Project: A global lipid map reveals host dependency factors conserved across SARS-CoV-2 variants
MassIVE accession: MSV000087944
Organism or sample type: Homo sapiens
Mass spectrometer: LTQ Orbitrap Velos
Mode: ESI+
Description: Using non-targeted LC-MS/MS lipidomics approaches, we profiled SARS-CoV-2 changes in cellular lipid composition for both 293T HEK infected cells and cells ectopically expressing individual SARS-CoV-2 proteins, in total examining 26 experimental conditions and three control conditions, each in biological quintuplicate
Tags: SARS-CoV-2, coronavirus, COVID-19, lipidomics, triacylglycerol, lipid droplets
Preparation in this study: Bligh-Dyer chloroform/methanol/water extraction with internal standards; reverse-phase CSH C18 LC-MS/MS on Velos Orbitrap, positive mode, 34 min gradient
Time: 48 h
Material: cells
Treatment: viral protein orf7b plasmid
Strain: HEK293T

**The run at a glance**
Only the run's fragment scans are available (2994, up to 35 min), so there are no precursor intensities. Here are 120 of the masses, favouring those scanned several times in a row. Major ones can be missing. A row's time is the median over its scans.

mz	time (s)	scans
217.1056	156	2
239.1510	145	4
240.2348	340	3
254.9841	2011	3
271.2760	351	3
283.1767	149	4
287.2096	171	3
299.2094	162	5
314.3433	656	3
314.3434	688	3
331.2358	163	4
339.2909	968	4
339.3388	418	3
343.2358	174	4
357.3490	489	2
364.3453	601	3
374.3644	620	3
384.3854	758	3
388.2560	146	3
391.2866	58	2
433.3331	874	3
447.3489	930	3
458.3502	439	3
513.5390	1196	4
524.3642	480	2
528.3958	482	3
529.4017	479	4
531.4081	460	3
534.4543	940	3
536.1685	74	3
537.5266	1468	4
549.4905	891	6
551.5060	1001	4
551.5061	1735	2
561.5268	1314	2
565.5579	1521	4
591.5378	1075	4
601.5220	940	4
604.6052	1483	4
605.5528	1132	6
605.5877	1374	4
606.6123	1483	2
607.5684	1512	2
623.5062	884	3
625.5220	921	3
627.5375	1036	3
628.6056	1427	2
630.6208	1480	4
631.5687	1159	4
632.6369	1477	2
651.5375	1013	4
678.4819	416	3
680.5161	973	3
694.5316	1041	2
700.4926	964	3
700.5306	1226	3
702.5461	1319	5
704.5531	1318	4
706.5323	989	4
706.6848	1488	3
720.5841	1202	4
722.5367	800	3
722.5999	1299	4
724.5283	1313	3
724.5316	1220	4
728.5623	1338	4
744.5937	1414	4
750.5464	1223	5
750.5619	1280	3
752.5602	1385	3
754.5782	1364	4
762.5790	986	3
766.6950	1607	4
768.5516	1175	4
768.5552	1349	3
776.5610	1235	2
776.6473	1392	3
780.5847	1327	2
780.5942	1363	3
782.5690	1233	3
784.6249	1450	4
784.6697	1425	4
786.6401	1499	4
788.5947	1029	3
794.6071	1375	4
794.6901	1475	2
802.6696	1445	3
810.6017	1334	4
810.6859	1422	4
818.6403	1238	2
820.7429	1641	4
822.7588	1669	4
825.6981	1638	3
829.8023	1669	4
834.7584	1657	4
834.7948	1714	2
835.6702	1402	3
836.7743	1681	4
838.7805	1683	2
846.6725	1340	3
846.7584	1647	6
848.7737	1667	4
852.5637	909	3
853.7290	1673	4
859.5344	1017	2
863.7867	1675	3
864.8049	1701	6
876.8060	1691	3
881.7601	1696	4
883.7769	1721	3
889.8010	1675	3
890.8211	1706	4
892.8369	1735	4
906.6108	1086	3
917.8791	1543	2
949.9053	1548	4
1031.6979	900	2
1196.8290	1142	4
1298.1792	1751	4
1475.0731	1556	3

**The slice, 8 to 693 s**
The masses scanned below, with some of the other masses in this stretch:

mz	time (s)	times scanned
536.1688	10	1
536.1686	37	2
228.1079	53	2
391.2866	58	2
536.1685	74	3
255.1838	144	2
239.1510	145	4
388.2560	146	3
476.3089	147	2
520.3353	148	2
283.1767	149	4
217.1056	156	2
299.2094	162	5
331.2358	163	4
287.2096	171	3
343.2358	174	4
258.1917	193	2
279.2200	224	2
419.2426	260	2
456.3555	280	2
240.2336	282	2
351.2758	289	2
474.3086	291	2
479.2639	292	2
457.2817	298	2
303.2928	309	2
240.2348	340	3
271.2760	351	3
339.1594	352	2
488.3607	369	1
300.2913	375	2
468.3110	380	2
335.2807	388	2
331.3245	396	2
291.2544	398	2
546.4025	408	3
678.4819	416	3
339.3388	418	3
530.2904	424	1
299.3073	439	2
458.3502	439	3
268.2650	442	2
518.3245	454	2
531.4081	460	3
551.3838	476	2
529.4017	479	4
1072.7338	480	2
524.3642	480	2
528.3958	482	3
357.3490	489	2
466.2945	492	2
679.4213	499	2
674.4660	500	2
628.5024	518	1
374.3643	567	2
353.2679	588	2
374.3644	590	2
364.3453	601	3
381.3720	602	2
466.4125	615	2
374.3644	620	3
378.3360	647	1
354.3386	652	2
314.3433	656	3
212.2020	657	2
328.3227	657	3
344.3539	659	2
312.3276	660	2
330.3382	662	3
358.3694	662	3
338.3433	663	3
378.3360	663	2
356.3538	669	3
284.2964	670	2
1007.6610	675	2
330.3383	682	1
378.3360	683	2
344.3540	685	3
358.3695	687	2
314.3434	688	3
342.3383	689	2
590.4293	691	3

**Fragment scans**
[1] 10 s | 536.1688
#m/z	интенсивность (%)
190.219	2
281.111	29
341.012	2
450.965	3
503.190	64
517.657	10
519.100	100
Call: Likely siloxane background ion. A better scan would help confirm this. (p = 0.89)

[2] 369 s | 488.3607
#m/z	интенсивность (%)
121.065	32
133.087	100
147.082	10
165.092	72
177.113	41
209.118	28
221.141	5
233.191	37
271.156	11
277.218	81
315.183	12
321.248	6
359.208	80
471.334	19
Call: The ion is C26H50NO7+. (p = 1.00). Class: Benzene and substituted derivatives.
Fragment ions:
- m/z 121.065 C8H9O+
- m/z 147.082 C10H11O+
- m/z 165.092 C10H13O2+
- m/z 209.118 C12H17O3+
- m/z 233.191 C16H25O+
- m/z 271.156 C14H23O5+
- m/z 315.183 C16H27O6+
- m/z 359.208 C18H31O7+
- m/z 471.334 C26H47O7+ loss of NH3

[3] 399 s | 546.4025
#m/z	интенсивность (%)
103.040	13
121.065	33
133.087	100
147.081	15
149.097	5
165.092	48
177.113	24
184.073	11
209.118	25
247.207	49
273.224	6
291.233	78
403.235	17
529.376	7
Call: The ion is C29H56NO8+. (p = 1.00).
Fragment ions:
- m/z 103.040 C4H7O3+
- m/z 121.065 C8H9O+
- m/z 147.081 C10H11O+
- m/z 149.097 C10H13O+
- m/z 165.092 C10H13O2+
- m/z 209.118 C12H17O3+
- m/z 247.207 C17H27O+
- m/z 291.233 C19H31O2+
- m/z 403.235 C20H35O8+
- m/z 529.376 C29H53O8+ loss of NH3

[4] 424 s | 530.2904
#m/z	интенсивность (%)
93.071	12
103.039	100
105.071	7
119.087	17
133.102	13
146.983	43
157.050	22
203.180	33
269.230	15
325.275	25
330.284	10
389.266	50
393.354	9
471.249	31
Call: The ion is C26H45NO8P+. (p = 0.98). Class: Glycerophospholipids.
Fragment ions:
- m/z 93.071 C7H9+
- m/z 103.039 C4H7O3+
- m/z 105.071 C8H9+
- m/z 119.087 C9H11+
- m/z 133.102 C10H13+
- m/z 157.050 C7H9O4+
- m/z 203.180 C15H23+
- m/z 325.275 C20H37O3+

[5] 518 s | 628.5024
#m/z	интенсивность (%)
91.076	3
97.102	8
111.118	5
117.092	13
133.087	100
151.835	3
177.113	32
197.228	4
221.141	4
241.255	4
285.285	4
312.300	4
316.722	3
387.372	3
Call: C32H70NO10+; most likely C32H66O10 as [M+NH4]+. No structure assigned. (p = 0.96).
Fragment ions:
- m/z 97.102 C7H13+
- m/z 111.118 C8H15+
- m/z 117.092 C6H13O2+
- m/z 133.087 C6H13O3+
- m/z 177.113 C8H17O4+
Structure candidates for C32H66O10 [M+NH4]+, most likely first:
- CCCCCCCCCCCCCCOCCOCCOCCOCCOCCOCCOCCOCCOCCO, p=0.50
- something else, p=0.50

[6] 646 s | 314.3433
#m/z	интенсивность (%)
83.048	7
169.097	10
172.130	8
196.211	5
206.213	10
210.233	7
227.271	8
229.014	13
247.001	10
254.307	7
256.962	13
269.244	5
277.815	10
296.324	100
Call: Tentative composition C20H44NO+. A better scan would help confirm this. Some main peaks are unassigned, so the spectrum may be mixed.

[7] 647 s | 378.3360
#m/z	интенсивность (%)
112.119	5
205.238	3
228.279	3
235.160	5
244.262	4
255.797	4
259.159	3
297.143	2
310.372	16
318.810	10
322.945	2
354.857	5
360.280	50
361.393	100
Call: Tentative composition C22H45NNaO2+. Another ion of the same compound would help confirm this. Some main peaks are unassigned, so the spectrum may be mixed.

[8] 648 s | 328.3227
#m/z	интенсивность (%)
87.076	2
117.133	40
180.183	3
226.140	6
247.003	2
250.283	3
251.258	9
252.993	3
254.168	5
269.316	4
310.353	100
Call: The ion is C20H42NO2+. Some main peaks are unassigned, so the spectrum may be mixed.

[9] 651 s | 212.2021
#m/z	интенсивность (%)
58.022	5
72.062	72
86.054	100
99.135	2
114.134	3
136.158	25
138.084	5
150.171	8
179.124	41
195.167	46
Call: Tentative composition C13H26NO+. Some main peaks are unassigned, so the spectrum may be mixed.

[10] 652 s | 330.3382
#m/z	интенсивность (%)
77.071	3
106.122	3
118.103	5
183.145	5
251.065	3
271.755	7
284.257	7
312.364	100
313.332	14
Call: Tentative composition C20H44NO2+. Some main peaks are unassigned, so the spectrum may be mixed.

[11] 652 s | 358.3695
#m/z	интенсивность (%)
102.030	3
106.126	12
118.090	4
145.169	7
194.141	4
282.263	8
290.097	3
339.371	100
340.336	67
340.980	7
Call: The ion is C22H48NO2+.

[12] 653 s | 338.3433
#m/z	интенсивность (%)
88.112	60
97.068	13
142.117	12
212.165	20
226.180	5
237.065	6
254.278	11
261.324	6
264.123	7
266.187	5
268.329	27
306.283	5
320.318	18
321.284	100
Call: Tentative composition C22H44NO+. A better scan would help confirm this. Some main peaks are unassigned, so the spectrum may be mixed.

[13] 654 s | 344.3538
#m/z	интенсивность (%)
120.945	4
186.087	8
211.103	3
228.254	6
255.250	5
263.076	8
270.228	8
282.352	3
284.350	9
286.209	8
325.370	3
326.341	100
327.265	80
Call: Tentative composition C21H46NO2+. A better scan would help confirm this.

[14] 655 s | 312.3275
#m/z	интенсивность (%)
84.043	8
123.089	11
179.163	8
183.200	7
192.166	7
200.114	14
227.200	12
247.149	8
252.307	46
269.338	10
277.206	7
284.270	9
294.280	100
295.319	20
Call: The ion is C20H42NO+. A better scan would help confirm this. Some main peaks are unassigned, so the spectrum may be mixed.

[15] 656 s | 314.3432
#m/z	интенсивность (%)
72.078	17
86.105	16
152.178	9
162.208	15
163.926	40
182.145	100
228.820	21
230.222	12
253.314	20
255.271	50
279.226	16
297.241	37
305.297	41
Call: Tentative composition C20H44NO+. Some main peaks are unassigned, so the spectrum may be mixed.

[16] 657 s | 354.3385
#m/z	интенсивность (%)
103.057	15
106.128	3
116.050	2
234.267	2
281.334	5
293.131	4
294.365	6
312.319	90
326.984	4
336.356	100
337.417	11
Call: Tentative composition C22H44NO2+. A better scan would help confirm this. Some main peaks are unassigned, so the spectrum may be mixed.

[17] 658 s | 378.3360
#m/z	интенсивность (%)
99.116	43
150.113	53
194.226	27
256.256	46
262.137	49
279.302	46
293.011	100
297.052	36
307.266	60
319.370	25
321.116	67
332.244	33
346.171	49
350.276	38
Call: The ion is C22H45NNaO2+. Another ion of the same compound would help confirm this. Some main peaks are unassigned, so the spectrum may be mixed.

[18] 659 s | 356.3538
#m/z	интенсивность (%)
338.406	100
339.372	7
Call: The ion is C22H46NO2+. Some main peaks are unassigned, so the spectrum may be mixed.

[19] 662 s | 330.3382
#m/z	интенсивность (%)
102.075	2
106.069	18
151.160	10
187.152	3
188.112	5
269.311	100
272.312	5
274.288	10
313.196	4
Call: The ion is C20H44NO2+. A better scan would help confirm this. Some main peaks are unassigned, so the spectrum may be mixed.

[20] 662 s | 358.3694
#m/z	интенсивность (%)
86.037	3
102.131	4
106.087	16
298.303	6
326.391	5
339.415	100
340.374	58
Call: Tentative composition C22H48NO2+. A better scan would help confirm this.

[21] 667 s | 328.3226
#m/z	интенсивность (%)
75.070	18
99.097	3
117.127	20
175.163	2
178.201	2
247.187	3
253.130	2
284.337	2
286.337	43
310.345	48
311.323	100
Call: Tentative composition C20H42NO2+. Some main peaks are unassigned, so the spectrum may be mixed.

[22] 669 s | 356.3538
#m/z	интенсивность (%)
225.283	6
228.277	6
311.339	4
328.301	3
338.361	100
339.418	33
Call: The ion is C22H46NO2+. Some main peaks are unassigned, so the spectrum may be mixed.

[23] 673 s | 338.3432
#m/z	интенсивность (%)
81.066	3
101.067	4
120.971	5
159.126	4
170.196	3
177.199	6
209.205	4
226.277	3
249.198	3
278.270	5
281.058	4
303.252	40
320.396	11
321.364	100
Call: Tentative composition C22H44NO+. Another ion of the same compound would help confirm this. Some main peaks are unassigned, so the spectrum may be mixed.

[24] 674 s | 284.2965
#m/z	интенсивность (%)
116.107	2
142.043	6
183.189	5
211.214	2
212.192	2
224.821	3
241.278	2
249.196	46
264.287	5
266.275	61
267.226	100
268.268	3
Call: Tentative composition C18H38NO+. A better scan would help confirm this. Some main peaks are unassigned, so the spectrum may be mixed.

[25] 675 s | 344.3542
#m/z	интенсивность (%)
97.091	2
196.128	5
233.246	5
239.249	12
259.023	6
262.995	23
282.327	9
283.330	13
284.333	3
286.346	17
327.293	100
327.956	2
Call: Tentative composition C21H46NO2+. A better scan would help confirm this. Some main peaks are unassigned, so the spectrum may be mixed.

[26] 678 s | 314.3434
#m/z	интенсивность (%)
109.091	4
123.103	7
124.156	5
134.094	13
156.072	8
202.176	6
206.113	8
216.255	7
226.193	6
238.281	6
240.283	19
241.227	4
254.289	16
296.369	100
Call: Tentative composition C20H44NO+. A better scan would help confirm this. Some main peaks are unassigned, so the spectrum may be mixed.

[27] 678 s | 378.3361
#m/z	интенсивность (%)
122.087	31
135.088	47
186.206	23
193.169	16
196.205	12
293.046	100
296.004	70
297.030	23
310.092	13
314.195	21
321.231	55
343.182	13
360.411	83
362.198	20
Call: The ion is C22H45NNaO2+. Another ion of the same compound would help confirm this. Some main peaks are unassigned, so the spectrum may be mixed.

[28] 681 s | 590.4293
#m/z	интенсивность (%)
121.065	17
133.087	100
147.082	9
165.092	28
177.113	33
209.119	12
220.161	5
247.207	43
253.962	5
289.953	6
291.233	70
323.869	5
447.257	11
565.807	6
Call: Tentatively CCCCCCCCCc1ccc(OCCOCCOCCOCCOCCOCCOCCOCCO)cc1 or a related isomer (C31H56O9, [M+NH4]+). (p = 0.52).
Fragment ions:
- m/z 121.065 C8H9O+
- m/z 147.082 C10H11O+
- m/z 165.092 C10H13O2+
- m/z 209.119 C12H17O3+
- m/z 247.207 C17H27O+
- m/z 291.233 C19H31O2+
Structure candidates for C31H56O9 [M+NH4]+, most likely first:
- CCCCCCCCCc1ccc(OCCOCCOCCOCCOCCOCCOCCOCCO)cc1, p=0.34
- CCC(C)CCC(CC)c1ccc(OCCOCCOCCOCCOCCOCCOCCOCCO)cc1, p=0.04
- CCCCCCC(C)(C)c1ccc(OCCOCCOCCOCCOCCOCCOCCOCCO)cc1, p=0.04
- CCCCC(CCCC)c1ccc(OCCOCCOCCOCCOCCOCCOCCOCCO)cc1, p=0.03
- something else, p=0.55

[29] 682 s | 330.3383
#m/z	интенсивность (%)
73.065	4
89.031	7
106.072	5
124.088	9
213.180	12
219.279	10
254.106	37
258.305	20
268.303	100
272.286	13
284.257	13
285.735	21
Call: Tentative composition C20H44NO2+. Some main peaks are unassigned, so the spectrum may be mixed.

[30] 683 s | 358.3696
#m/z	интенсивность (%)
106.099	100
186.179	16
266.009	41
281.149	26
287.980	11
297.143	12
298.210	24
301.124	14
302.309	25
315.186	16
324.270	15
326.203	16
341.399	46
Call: Tentative composition C22H48NO2+.

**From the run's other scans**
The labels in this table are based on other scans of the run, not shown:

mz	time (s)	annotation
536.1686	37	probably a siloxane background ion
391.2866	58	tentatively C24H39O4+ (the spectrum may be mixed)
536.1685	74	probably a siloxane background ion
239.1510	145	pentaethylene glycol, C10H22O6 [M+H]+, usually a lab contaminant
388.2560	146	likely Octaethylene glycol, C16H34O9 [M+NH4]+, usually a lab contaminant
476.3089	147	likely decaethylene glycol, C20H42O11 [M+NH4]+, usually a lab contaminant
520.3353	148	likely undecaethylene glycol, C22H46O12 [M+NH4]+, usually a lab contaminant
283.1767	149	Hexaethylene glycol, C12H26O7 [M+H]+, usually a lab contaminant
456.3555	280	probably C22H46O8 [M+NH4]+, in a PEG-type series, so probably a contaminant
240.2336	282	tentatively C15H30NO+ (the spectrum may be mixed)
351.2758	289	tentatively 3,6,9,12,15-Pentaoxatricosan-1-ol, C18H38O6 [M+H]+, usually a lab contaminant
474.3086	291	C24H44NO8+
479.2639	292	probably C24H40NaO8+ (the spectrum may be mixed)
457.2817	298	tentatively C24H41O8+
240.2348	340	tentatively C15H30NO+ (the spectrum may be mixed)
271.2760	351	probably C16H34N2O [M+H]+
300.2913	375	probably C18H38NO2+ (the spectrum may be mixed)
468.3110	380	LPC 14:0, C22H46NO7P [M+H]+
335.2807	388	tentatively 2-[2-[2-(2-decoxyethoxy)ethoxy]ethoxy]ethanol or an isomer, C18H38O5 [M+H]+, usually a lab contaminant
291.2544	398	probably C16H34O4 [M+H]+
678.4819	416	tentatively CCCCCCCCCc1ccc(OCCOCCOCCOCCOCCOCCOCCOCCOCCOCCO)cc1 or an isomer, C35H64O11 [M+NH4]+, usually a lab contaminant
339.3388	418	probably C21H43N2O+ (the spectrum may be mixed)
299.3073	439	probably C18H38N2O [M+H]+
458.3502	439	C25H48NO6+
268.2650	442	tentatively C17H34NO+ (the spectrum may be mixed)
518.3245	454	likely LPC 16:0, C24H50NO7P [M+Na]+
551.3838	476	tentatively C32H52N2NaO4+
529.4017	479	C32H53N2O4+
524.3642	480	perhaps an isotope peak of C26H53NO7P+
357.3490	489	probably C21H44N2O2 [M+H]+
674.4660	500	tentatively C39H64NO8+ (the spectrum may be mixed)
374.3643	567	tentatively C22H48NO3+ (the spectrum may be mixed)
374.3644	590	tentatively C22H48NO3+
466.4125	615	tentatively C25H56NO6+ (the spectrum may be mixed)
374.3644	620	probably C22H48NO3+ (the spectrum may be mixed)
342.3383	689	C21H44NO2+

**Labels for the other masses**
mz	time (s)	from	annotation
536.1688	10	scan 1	probably a siloxane background ion
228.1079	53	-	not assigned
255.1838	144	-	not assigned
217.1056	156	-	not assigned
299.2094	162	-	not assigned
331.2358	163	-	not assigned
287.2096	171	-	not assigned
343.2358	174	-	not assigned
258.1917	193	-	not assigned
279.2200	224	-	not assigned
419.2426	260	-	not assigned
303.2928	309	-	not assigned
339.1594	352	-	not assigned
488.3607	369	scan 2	C26H50NO7+, in a PEG-type series, so probably a contaminant
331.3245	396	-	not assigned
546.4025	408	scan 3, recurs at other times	C29H56NO8+ (perhaps background, or a peak's tail)
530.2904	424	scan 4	C26H45NO8P+
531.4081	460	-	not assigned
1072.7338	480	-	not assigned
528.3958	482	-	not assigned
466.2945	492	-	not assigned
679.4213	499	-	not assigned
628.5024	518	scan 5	probably C32H66O10 [M+NH4]+
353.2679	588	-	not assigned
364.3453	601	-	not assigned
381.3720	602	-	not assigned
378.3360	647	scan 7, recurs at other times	tentatively C22H45NNaO2+ (the spectrum may be mixed) (perhaps background, or a peak's tail)
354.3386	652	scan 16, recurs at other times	tentatively C22H44NO2+ (the spectrum may be mixed) (perhaps background, or a peak's tail)
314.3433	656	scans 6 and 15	tentatively C20H44NO+ (the spectrum may be mixed)
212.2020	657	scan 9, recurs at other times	tentatively C13H26NO+ (the spectrum may be mixed) (perhaps background, or a peak's tail)
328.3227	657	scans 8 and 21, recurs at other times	probably C20H42NO2+ (the spectrum may be mixed) (perhaps background, or a peak's tail)
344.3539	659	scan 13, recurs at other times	tentatively C21H46NO2+ (perhaps background, or a peak's tail)
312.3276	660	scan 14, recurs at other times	probably C20H42NO+ (the spectrum may be mixed) (perhaps background, or a peak's tail)
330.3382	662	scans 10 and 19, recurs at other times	tentatively C20H44NO2+ (the spectrum may be mixed) (perhaps background, or a peak's tail)
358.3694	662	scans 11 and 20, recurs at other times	probably C22H48NO2+ (perhaps background, or a peak's tail)
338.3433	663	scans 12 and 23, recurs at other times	tentatively C22H44NO+ (the spectrum may be mixed) (perhaps background, or a peak's tail)
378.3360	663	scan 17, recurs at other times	probably C22H45NNaO2+ (the spectrum may be mixed) (perhaps background, or a peak's tail)
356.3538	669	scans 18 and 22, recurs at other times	probably C22H46NO2+ (the spectrum may be mixed) (perhaps background, or a peak's tail)
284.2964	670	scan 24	tentatively C18H38NO+ (the spectrum may be mixed)
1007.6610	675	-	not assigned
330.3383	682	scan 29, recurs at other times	tentatively C20H44NO2+ (the spectrum may be mixed) (perhaps background, or a peak's tail)
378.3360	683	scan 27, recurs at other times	probably C22H45NNaO2+ (the spectrum may be mixed) (perhaps background, or a peak's tail)
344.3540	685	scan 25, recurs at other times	tentatively C21H46NO2+ (the spectrum may be mixed) (perhaps background, or a peak's tail)
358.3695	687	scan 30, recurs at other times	tentatively C22H48NO2+ (perhaps background, or a peak's tail)
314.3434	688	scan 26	tentatively C20H44NO+ (the spectrum may be mixed)
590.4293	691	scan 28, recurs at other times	tentatively CCCCCCCCCc1ccc(OCCOCCOCCOCCOCCOCCOCCOCCO)cc1 or an isomer, C31H56O9 [M+NH4]+, usually a lab contaminant (perhaps background, or a peak's tail)